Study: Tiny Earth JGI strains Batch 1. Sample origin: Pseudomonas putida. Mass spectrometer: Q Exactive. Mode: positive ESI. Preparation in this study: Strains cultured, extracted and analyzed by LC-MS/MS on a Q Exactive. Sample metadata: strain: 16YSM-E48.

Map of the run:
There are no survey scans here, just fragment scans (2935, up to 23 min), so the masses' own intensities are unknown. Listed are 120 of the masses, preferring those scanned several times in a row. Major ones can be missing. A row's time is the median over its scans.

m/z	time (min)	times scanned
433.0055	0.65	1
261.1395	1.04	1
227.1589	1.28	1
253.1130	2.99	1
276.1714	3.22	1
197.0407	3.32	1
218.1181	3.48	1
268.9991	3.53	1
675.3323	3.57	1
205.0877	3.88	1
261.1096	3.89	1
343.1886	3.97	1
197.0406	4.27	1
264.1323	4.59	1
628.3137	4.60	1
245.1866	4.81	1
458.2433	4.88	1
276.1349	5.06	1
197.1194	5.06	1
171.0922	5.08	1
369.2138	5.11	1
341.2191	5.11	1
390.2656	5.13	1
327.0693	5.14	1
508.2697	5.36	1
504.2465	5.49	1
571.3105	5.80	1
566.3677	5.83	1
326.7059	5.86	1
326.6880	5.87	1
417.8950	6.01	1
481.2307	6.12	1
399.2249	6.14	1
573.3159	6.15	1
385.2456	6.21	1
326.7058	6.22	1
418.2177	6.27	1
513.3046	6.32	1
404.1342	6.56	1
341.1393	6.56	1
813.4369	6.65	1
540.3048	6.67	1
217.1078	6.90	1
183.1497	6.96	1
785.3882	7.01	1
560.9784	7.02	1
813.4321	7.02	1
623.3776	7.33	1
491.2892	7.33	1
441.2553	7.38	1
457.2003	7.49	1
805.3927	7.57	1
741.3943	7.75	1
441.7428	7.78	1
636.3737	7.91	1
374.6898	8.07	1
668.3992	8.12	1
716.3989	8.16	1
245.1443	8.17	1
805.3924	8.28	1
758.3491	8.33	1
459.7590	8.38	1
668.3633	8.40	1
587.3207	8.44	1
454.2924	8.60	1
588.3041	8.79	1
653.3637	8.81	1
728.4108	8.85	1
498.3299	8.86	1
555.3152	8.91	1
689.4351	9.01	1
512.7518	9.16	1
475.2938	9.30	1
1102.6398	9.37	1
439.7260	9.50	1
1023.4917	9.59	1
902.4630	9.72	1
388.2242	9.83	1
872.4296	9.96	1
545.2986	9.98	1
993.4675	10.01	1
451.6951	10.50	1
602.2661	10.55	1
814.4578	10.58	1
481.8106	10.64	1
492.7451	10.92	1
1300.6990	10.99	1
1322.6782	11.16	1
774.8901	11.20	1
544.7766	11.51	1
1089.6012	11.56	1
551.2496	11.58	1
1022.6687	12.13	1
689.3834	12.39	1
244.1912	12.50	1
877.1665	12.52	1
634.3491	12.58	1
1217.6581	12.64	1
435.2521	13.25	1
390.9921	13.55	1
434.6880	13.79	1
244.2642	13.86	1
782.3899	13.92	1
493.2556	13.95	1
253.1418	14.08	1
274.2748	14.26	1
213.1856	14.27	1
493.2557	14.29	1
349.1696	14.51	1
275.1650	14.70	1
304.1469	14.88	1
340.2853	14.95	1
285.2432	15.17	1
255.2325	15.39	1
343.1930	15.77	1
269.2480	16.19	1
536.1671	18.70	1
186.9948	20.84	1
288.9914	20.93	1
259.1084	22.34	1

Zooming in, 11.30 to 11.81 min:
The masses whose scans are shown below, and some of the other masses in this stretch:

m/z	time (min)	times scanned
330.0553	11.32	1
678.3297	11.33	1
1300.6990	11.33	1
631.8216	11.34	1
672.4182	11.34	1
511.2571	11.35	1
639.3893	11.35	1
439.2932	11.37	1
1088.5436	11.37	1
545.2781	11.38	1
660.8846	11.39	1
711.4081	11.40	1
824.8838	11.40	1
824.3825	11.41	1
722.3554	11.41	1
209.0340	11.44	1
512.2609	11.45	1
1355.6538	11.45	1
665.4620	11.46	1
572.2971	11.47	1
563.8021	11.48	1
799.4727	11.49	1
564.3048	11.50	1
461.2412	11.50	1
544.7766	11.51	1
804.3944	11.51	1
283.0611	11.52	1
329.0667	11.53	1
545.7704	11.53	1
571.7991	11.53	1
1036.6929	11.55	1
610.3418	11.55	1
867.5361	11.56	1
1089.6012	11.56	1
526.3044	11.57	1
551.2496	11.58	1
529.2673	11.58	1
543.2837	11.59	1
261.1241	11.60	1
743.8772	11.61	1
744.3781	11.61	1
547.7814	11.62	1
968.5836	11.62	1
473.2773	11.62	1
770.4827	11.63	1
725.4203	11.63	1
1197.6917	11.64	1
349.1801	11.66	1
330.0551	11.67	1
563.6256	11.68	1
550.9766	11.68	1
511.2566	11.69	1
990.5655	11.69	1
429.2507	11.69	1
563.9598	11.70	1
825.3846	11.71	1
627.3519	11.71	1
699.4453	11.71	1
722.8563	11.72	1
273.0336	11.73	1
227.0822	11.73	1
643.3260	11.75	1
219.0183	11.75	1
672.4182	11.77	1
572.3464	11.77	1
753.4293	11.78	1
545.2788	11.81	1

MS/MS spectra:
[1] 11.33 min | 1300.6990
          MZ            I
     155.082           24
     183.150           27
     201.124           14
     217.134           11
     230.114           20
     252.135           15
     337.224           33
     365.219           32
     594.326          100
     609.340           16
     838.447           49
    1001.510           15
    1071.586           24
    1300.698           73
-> Ion formula probably C64H94N13O16+. Estimated probability 0.52.
Assigned peaks:
1300.698 precursor
252.135 C12H18N3O3+
230.114 C9H16N3O4+
217.134 C13H17N2O+
201.124 C9H17N2O3+
183.150 C10H19N2O+
155.082 C7H11N2O2+

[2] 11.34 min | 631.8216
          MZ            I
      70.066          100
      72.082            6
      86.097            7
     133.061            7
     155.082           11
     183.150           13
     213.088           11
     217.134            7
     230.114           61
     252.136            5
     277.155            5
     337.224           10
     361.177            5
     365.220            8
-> Small ions: 155.082 C7H11N2O2+, 86.097 C5H12N+.

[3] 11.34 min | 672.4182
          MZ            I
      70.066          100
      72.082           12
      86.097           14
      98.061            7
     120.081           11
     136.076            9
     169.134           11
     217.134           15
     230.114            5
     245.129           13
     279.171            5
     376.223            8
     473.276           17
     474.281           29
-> C35H55N6O7+; most likely C35H54N6O7 as [M+H]+. No structure assigned. Estimated probability 0.82. Likely class: Polypeptides. The selected precursor is its M+1 isotope peak.

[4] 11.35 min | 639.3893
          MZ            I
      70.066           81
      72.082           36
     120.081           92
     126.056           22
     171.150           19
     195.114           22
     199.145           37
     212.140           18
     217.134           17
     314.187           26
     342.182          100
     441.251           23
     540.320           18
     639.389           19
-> Ion formula probably C34H51N6O6+. Estimated probability 0.51.
Ranked candidates for C34H50N6O6 [M+H]+:
CC(C)C1NC(=O)C(Cc2ccccc2)NC(=O)C2CCCN2C(=O)C2CCCN2C(=O)C(C(C)C)NC(=O)C(C(C)C)NC1=O (in silico): 0.10
none of these: 0.90
Assigned peaks:
639.389 precursor
540.320 C29H42N5O5+ (C5H9NO lost)
441.251 C24H33N4O4+
342.182 C19H24N3O3+
314.187 C18H24N3O2+
217.134 C13H17N2O+
212.140 C10H18N3O2+
199.145 C10H19N2O2+
195.114 C10H15N2O2+
171.150 C9H19N2O+
126.056 C6H8NO2+
120.081 C8H10N+
72.082 C4H10N+
70.066 C4H8N+

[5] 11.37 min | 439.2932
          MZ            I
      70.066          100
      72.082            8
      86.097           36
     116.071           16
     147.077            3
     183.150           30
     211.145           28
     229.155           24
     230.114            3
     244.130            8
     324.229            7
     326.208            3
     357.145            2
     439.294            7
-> C22H39N4O5+; most likely C22H38N4O5 as [M+H]+. No structure assigned. Estimated probability 0.96. Likely class: Polypeptides.
Ranked candidates for C22H38N4O5 [M+H]+:
CC(C)CC(N)C(=O)N1CCCC1C(=O)N1CCCC1C(=O)NC(CC(C)C)C(=O)O: 0.04
CCC(C)C(NC(=O)C1CCCN1C(=O)C1CCCN1C(=O)C(N)CC(C)C)C(=O)O (in silico): 0.04
CCC(C)C(N)C(=O)N1CCCC1C(=O)N1CCCC1C(=O)NC(C(=O)O)C(C)CC (in silico): 0.03
CCC(C)C(N)C(=O)N1CCCC1C(=O)N1CCCC1C(=O)NC(CC(C)C)C(=O)O (in silico): 0.03
none of these: 0.86
Assigned peaks:
439.294 precursor
324.229 C17H30N3O3+
244.130 C10H18N3O4+
229.155 C11H21N2O3+
211.145 C11H19N2O2+
183.150 C10H19N2O+
116.071 C5H10NO2+
86.097 C5H12N+
72.082 C4H10N+
70.066 C4H8N+

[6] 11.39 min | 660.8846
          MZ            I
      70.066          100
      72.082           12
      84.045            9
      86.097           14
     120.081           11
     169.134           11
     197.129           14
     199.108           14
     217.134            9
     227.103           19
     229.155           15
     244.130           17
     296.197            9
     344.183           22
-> Small ions: 169.134 C9H17N2O+, 120.081 C8H10N+, 86.097 C5H12N+, 84.045 C4H6NO+.

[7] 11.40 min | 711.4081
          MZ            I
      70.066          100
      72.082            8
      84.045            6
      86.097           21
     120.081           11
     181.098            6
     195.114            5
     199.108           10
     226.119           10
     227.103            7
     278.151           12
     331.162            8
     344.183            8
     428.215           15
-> Small ions: 120.081 C8H10N+, 86.097 C5H12N+, 84.045 C4H6NO+. Possible markers: 86.097 (leucine or isoleucine immonium).

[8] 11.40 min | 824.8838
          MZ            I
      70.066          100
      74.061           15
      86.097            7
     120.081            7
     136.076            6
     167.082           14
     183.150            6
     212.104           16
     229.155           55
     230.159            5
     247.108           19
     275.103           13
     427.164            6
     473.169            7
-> Small ions: 167.082 C8H11N2O2+, 136.076 C8H10NO+, 120.081 C8H10N+, 86.097 C5H12N+.

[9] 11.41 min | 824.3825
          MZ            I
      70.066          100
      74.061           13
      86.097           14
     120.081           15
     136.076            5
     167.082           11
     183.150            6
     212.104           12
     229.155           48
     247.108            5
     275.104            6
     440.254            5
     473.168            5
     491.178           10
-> Small ions: 167.082 C8H11N2O2+, 136.076 C8H10NO+, 120.081 C8H10N+, 86.097 C5H12N+, 74.061 C3H8NO+.

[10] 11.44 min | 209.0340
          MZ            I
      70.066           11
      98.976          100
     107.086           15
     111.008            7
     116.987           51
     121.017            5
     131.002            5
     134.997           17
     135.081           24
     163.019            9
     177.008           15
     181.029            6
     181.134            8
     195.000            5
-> Likely calcium adduct ion: CaC6H12NO3Na+. Estimated probability 0.71.

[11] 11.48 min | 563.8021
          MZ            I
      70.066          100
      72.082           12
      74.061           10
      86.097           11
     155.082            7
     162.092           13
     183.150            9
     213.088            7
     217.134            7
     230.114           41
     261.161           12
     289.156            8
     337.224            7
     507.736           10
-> Small ions: 155.082 C7H11N2O2+.

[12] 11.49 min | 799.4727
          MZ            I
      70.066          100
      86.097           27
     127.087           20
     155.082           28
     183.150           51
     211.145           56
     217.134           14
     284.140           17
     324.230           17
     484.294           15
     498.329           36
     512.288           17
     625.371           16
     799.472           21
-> Small ions: 155.082 C7H11N2O2+, 127.087 C6H11N2O+.

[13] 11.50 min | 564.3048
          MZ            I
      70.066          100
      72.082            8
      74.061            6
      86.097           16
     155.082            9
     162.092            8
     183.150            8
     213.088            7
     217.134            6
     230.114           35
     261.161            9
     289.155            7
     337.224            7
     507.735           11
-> Ion formula probably C27H42N5O8+. The call may need more than this one scan. Estimated probability 0.69.
Assigned peaks:
289.155 C16H21N2O3+
261.161 C15H21N2O2+
230.114 C9H16N3O4+
217.134 C13H17N2O+
213.088 C9H13N2O4+
183.150 C10H19N2O+
162.092 C10H12NO+
155.082 C7H11N2O2+
86.097 C5H12N+
74.061 C3H8NO+
72.082 C4H10N+
70.066 C4H8N+

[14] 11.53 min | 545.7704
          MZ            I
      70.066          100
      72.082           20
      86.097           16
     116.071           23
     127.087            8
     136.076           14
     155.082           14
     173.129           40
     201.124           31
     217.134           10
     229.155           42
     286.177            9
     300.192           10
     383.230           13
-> Small ions: 173.129 C8H17N2O2+, 155.082 C7H11N2O2+, 136.076 C8H10NO+, 127.087 C6H11N2O+, 116.071 C5H10NO2+, 86.097 C5H12N+. Possible markers: 86.097 (leucine or isoleucine immonium).

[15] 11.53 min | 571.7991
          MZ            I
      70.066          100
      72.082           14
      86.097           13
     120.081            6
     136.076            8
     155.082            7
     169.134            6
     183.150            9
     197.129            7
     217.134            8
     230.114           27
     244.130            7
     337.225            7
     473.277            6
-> Small ions: 169.134 C9H17N2O+, 155.082 C7H11N2O2+, 136.076 C8H10NO+, 120.081 C8H10N+, 86.097 C5H12N+.

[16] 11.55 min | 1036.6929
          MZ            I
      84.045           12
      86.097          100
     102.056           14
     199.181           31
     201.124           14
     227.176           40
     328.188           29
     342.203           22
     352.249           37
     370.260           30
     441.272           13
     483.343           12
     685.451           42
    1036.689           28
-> C53H94N7O13+; most likely C53H93N7O13 as [M+H]+. No structure assigned. Estimated probability 0.94. Likely class: Peptidomimetics.
Assigned peaks:
1036.689 precursor
370.260 C20H36NO5+
352.249 C20H34NO4+
227.176 C12H23N2O2+
201.124 C9H17N2O3+
199.181 C11H23N2O+
102.056 C4H8NO2+
86.097 C5H12N+
84.045 C4H6NO+

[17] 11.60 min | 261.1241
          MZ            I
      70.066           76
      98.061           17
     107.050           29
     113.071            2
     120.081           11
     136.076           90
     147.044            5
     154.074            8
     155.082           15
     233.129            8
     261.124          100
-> cyclo(tyrosyl-prolyl), C14H16N2O3, [M+H]+, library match (level 2). SMILES O=C1C(Cc2ccc(O)cc2)N=C(O)C2CCCN12. Belongs to Organic acids and derivatives > Carboxylic acids and derivatives.
Assigned peaks:
261.124 precursor
233.129 C13H17N2O2+ (CO lost)
155.082 C7H11N2O2+ (piece *C1N=C(O)C2CCCN2C1=O)
147.044 C9H7O2+
136.076 C8H10NO+ tyrosine immonium
113.071 C5H9N2O+
107.050 C7H7O+ hydroxybenzyl
98.061 C5H8NO+
70.066 C4H8N+ pyrrolinium (proline/pyrrolidine immonium)

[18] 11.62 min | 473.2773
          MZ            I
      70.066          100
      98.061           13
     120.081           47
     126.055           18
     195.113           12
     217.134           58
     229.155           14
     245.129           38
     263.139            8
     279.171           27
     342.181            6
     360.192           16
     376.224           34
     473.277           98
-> C25H37N4O5+; most likely C25H36N4O5 as [M+H]+. No structure assigned. Estimated probability 1.00. Likely class: Polypeptides.
Ranked candidates for C25H36N4O5 [M+H]+:
CC(C)CC(NC(=O)C(Cc1ccccc1)NC(=O)C1CCCN1C(=O)C1CCCN1)C(=O)O (in silico): 0.16
CCC(C)C(NC(=O)C(Cc1ccccc1)NC(=O)C1CCCN1C(=O)C1CCCN1)C(=O)O (in silico): 0.07
none of these: 0.77
Assigned peaks:
473.277 precursor
376.224 C20H30N3O4+ (C5H7NO lost)
360.192 C19H26N3O4+
342.181 C19H24N3O3+
279.171 C15H23N2O3+
263.139 C14H19N2O3+
245.129 C14H17N2O2+
229.155 C11H21N2O3+
217.134 C13H17N2O+
195.113 C10H15N2O2+
126.055 C6H8NO2+
120.081 C8H10N+
98.061 C5H8NO+
70.066 C4H8N+

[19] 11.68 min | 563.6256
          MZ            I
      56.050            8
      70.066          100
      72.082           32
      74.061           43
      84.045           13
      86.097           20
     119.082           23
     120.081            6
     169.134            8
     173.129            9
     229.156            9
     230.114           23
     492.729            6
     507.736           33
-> Small ions: 173.129 C8H17N2O2+, 169.134 C9H17N2O+, 120.081 C8H10N+, 119.082 C4H11N2O2+, 86.097 C5H12N+, 84.045 C4H6NO+. Possible markers: 86.097 (leucine or isoleucine immonium).

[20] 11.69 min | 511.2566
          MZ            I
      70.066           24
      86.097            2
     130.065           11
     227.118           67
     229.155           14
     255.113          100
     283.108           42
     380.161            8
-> C27H35N4O6+; most likely C27H34N4O6 as [M+H]+. No structure assigned. Estimated probability 0.96.
Assigned peaks:
380.161 C21H22N3O4+
283.108 C16H15N2O3+
255.113 C15H15N2O2+
229.155 C11H21N2O3+
227.118 C14H15N2O+
130.065 C9H8N+
70.066 C4H8N+

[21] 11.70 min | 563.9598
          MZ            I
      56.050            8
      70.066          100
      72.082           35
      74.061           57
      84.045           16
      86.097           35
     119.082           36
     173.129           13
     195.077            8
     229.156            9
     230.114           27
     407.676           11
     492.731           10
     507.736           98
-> Small ions: 173.129 C8H17N2O2+, 119.082 C4H11N2O2+, 86.097 C5H12N+. Possible markers: 86.097 (leucine or isoleucine immonium).

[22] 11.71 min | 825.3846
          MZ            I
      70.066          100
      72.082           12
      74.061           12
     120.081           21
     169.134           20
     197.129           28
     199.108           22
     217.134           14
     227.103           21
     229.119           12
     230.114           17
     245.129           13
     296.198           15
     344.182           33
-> Small ions: 169.134 C9H17N2O+, 120.081 C8H10N+. Possible markers: 120.081 (phenylalanine immonium).

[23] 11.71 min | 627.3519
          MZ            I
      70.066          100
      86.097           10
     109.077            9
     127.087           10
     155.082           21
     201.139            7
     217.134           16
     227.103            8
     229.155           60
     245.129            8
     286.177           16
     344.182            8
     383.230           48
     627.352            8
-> Tentatively Isoleucine, L-prolyl-phenylalanyl-prolylglycyl-prolyl-, CCC(C)C(NC(=O)C1CCCN1C(=O)CNC(=O)C1CCCN1C(=O)C(Cc1ccccc1)NC(=O)C1CCCN1)C(=O)O or a related isomer (C32H46N6O7, [M+H]+). Estimated probability 0.52. Likely class: Polypeptides.
Ranked candidates for C32H46N6O7 [M+H]+:
Isoleucine, L-prolyl-phenylalanyl-prolylglycyl-prolyl-, CCC(C)C(NC(=O)C1CCCN1C(=O)CNC(=O)C1CCCN1C(=O)C(Cc1ccccc1)NC(=O)C1CCCN1)C(=O)O: 0.48
none of these: 0.52
Assigned peaks:
627.352 precursor
383.230 C18H31N4O5+
344.182 C15H26N3O6+
286.177 C13H24N3O4+
245.129 C14H17N2O2+
229.155 C11H21N2O3+
227.103 C10H15N2O4+
217.134 C13H17N2O+
201.139 C13H17N2+
155.082 C7H11N2O2+
127.087 C6H11N2O+
109.077 C6H9N2+
86.097 C5H12N+
70.066 C4H8N+

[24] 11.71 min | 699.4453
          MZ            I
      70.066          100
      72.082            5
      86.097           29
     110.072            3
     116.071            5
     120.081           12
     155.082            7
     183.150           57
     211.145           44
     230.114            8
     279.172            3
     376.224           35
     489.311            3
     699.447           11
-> C37H59N6O7+; most likely C37H58N6O7 as [M+H]+. No structure assigned. Estimated probability 0.73.
Assigned peaks:
699.447 precursor
376.224 C20H30N3O4+
230.114 C9H16N3O4+
211.145 C11H19N2O2+
183.150 C10H19N2O+
155.082 C7H11N2O2+
120.081 C8H10N+
116.071 C5H10NO2+
86.097 C5H12N+
72.082 C4H10N+
70.066 C4H8N+

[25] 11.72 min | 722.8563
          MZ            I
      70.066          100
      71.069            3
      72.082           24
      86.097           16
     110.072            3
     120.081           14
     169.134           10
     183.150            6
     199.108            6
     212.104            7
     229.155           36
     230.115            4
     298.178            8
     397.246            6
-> Small ions: 169.134 C9H17N2O+, 120.081 C8H10N+, 86.097 C5H12N+. Possible markers: 86.097 (leucine or isoleucine immonium).

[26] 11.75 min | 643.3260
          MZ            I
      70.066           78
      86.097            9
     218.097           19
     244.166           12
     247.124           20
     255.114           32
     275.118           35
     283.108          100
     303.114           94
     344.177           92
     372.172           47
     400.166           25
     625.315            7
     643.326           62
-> Small ions: 86.097 C5H12N+.

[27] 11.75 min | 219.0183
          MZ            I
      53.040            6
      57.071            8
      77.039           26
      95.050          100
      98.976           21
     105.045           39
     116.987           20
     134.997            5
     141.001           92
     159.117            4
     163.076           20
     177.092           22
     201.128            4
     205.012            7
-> Small ions: 105.045 C6H5N2+.

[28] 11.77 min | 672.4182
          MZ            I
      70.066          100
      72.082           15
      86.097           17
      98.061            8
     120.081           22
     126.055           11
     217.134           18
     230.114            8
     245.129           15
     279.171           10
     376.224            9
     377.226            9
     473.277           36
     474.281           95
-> Small ions: 126.055 C6H8NO2+, 120.081 C8H10N+, 98.061 C5H8NO+. Possible markers: 120.081 (phenylalanine immonium).

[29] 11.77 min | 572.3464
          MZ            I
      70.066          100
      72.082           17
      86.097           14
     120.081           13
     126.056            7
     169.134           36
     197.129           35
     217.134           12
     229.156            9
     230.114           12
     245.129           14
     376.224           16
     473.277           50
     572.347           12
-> C30H46N5O6+; most likely C30H45N5O6 as [M+H]+. No structure assigned. Estimated probability 0.96. Likely class: Polypeptides.
Ranked candidates for C30H45N5O6 [M+H]+:
CC(C)CC(NC(=O)C(Cc1ccccc1)NC(=O)C1CCCN1C(=O)C1CCCN1C(=O)C(N)C(C)C)C(=O)O: 0.60
none of these: 0.40
Assigned peaks:
572.347 precursor
473.277 C25H37N4O5+ (C5H9NO lost)
376.224 C20H30N3O4+
245.129 C14H17N2O2+
230.114 C9H16N3O4+
229.156 C11H21N2O3+
217.134 C13H17N2O+
197.129 C10H17N2O2+
169.134 C9H17N2O+
126.056 C6H8NO2+
120.081 C8H10N+
86.097 C5H12N+
72.082 C4H10N+
70.066 C4H8N+

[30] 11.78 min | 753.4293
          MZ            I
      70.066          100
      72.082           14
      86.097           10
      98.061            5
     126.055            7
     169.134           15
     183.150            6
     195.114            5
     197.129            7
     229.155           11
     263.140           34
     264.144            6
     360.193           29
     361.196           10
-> Small ions: 169.134 C9H17N2O+, 126.055 C6H8NO2+, 98.061 C5H8NO+, 86.097 C5H12N+.

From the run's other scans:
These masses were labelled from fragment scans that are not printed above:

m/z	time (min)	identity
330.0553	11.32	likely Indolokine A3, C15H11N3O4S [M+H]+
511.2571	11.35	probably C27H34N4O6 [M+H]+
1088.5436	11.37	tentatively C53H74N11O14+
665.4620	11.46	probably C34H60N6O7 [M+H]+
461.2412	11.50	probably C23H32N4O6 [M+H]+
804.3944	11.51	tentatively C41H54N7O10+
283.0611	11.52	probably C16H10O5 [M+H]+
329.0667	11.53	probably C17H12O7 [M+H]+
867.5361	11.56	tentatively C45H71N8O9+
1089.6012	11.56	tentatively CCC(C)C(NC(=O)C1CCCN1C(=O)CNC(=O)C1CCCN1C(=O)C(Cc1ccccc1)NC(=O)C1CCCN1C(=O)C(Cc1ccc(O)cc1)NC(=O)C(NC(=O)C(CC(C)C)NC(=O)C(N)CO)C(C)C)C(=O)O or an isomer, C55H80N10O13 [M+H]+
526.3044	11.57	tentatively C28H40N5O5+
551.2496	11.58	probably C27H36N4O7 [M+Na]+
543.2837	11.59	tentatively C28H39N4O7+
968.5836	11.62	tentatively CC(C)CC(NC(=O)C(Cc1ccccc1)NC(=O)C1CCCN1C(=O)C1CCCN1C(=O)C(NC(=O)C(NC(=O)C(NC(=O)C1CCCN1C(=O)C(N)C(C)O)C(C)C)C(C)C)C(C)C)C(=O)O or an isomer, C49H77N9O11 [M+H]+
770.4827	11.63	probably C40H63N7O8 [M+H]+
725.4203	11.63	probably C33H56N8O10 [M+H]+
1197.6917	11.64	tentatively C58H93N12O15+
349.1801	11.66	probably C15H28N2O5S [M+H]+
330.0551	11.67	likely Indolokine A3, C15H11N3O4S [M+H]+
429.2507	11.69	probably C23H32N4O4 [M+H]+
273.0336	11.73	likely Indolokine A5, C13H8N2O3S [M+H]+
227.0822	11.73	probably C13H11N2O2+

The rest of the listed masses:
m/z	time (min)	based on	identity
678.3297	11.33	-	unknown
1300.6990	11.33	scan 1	tentatively C64H94N13O16+
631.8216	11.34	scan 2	unknown
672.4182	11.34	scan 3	perhaps an isotope peak of C35H55N6O7+
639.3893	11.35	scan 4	tentatively C34H51N6O6+
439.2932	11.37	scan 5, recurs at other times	probably C22H38N4O5 [M+H]+ (perhaps background, or a peak's tail)
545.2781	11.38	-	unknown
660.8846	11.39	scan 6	unknown
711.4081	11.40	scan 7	unknown
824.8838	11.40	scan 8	unknown
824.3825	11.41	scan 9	unknown
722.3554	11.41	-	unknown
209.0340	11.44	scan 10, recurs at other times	probably a calcium adduct ion (perhaps background, or a peak's tail)
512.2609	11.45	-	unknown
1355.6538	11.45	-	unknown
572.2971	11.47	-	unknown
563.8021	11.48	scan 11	unknown
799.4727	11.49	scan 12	unknown
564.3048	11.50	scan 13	tentatively C27H42N5O8+
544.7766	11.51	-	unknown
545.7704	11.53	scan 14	unknown
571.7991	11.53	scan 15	unknown
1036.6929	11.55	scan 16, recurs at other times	probably C53H93N7O13 [M+H]+ (perhaps background, or a peak's tail)
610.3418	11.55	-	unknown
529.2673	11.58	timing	probably [M+H]+ of the molecule that gives 551.2496 (C27H36N4O7)
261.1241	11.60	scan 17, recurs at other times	putatively cyclo(tyrosyl-prolyl), C14H16N2O3 [M+H]+ (perhaps background, or a peak's tail)
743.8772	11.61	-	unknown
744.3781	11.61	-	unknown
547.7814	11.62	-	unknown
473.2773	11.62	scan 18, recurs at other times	probably C25H36N4O5 [M+H]+ (perhaps background, or a peak's tail)
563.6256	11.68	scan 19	unknown
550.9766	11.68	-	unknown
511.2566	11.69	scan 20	probably C27H34N4O6 [M+H]+
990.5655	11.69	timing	probably [M+Na]+ of the molecule that gives 968.5836 (C49H77N9O11)
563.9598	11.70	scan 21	unknown
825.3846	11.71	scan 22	unknown
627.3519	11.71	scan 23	tentatively Isoleucine, L-prolyl-phenylalanyl-prolylglycyl-prolyl- or an isomer, C32H46N6O7 [M+H]+
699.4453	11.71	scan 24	probably C37H58N6O7 [M+H]+
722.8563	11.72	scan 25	unknown
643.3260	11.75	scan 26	unknown
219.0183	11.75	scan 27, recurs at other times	unknown (perhaps background, or a peak's tail)
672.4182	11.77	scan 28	unknown
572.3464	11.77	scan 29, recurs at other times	probably C30H45N5O6 [M+H]+ (perhaps background, or a peak's tail)
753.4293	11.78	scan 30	unknown
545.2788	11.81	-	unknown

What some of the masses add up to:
- At 11.58 min, 2 masses probably come from one molecule, C27H36N4O7: 551.2496 [M+Na]+ and 529.2673 [M+H]+.
- At 11.62 min, 2 masses probably come from one molecule, tentatively CC(C)CC(NC(=O)C(Cc1ccccc1)NC(=O)C1CCCN1C(=O)C1CCCN1C(=O)C(NC(=O)C(NC(=O)C(NC(=O)C1CCCN1C(=O)C(N)C(C)O)C(C)C)C(C)C)C(C)C)C(=O)O or an isomer (C49H77N9O11): 968.5836 [M+H]+ and 990.5655 [M+Na]+.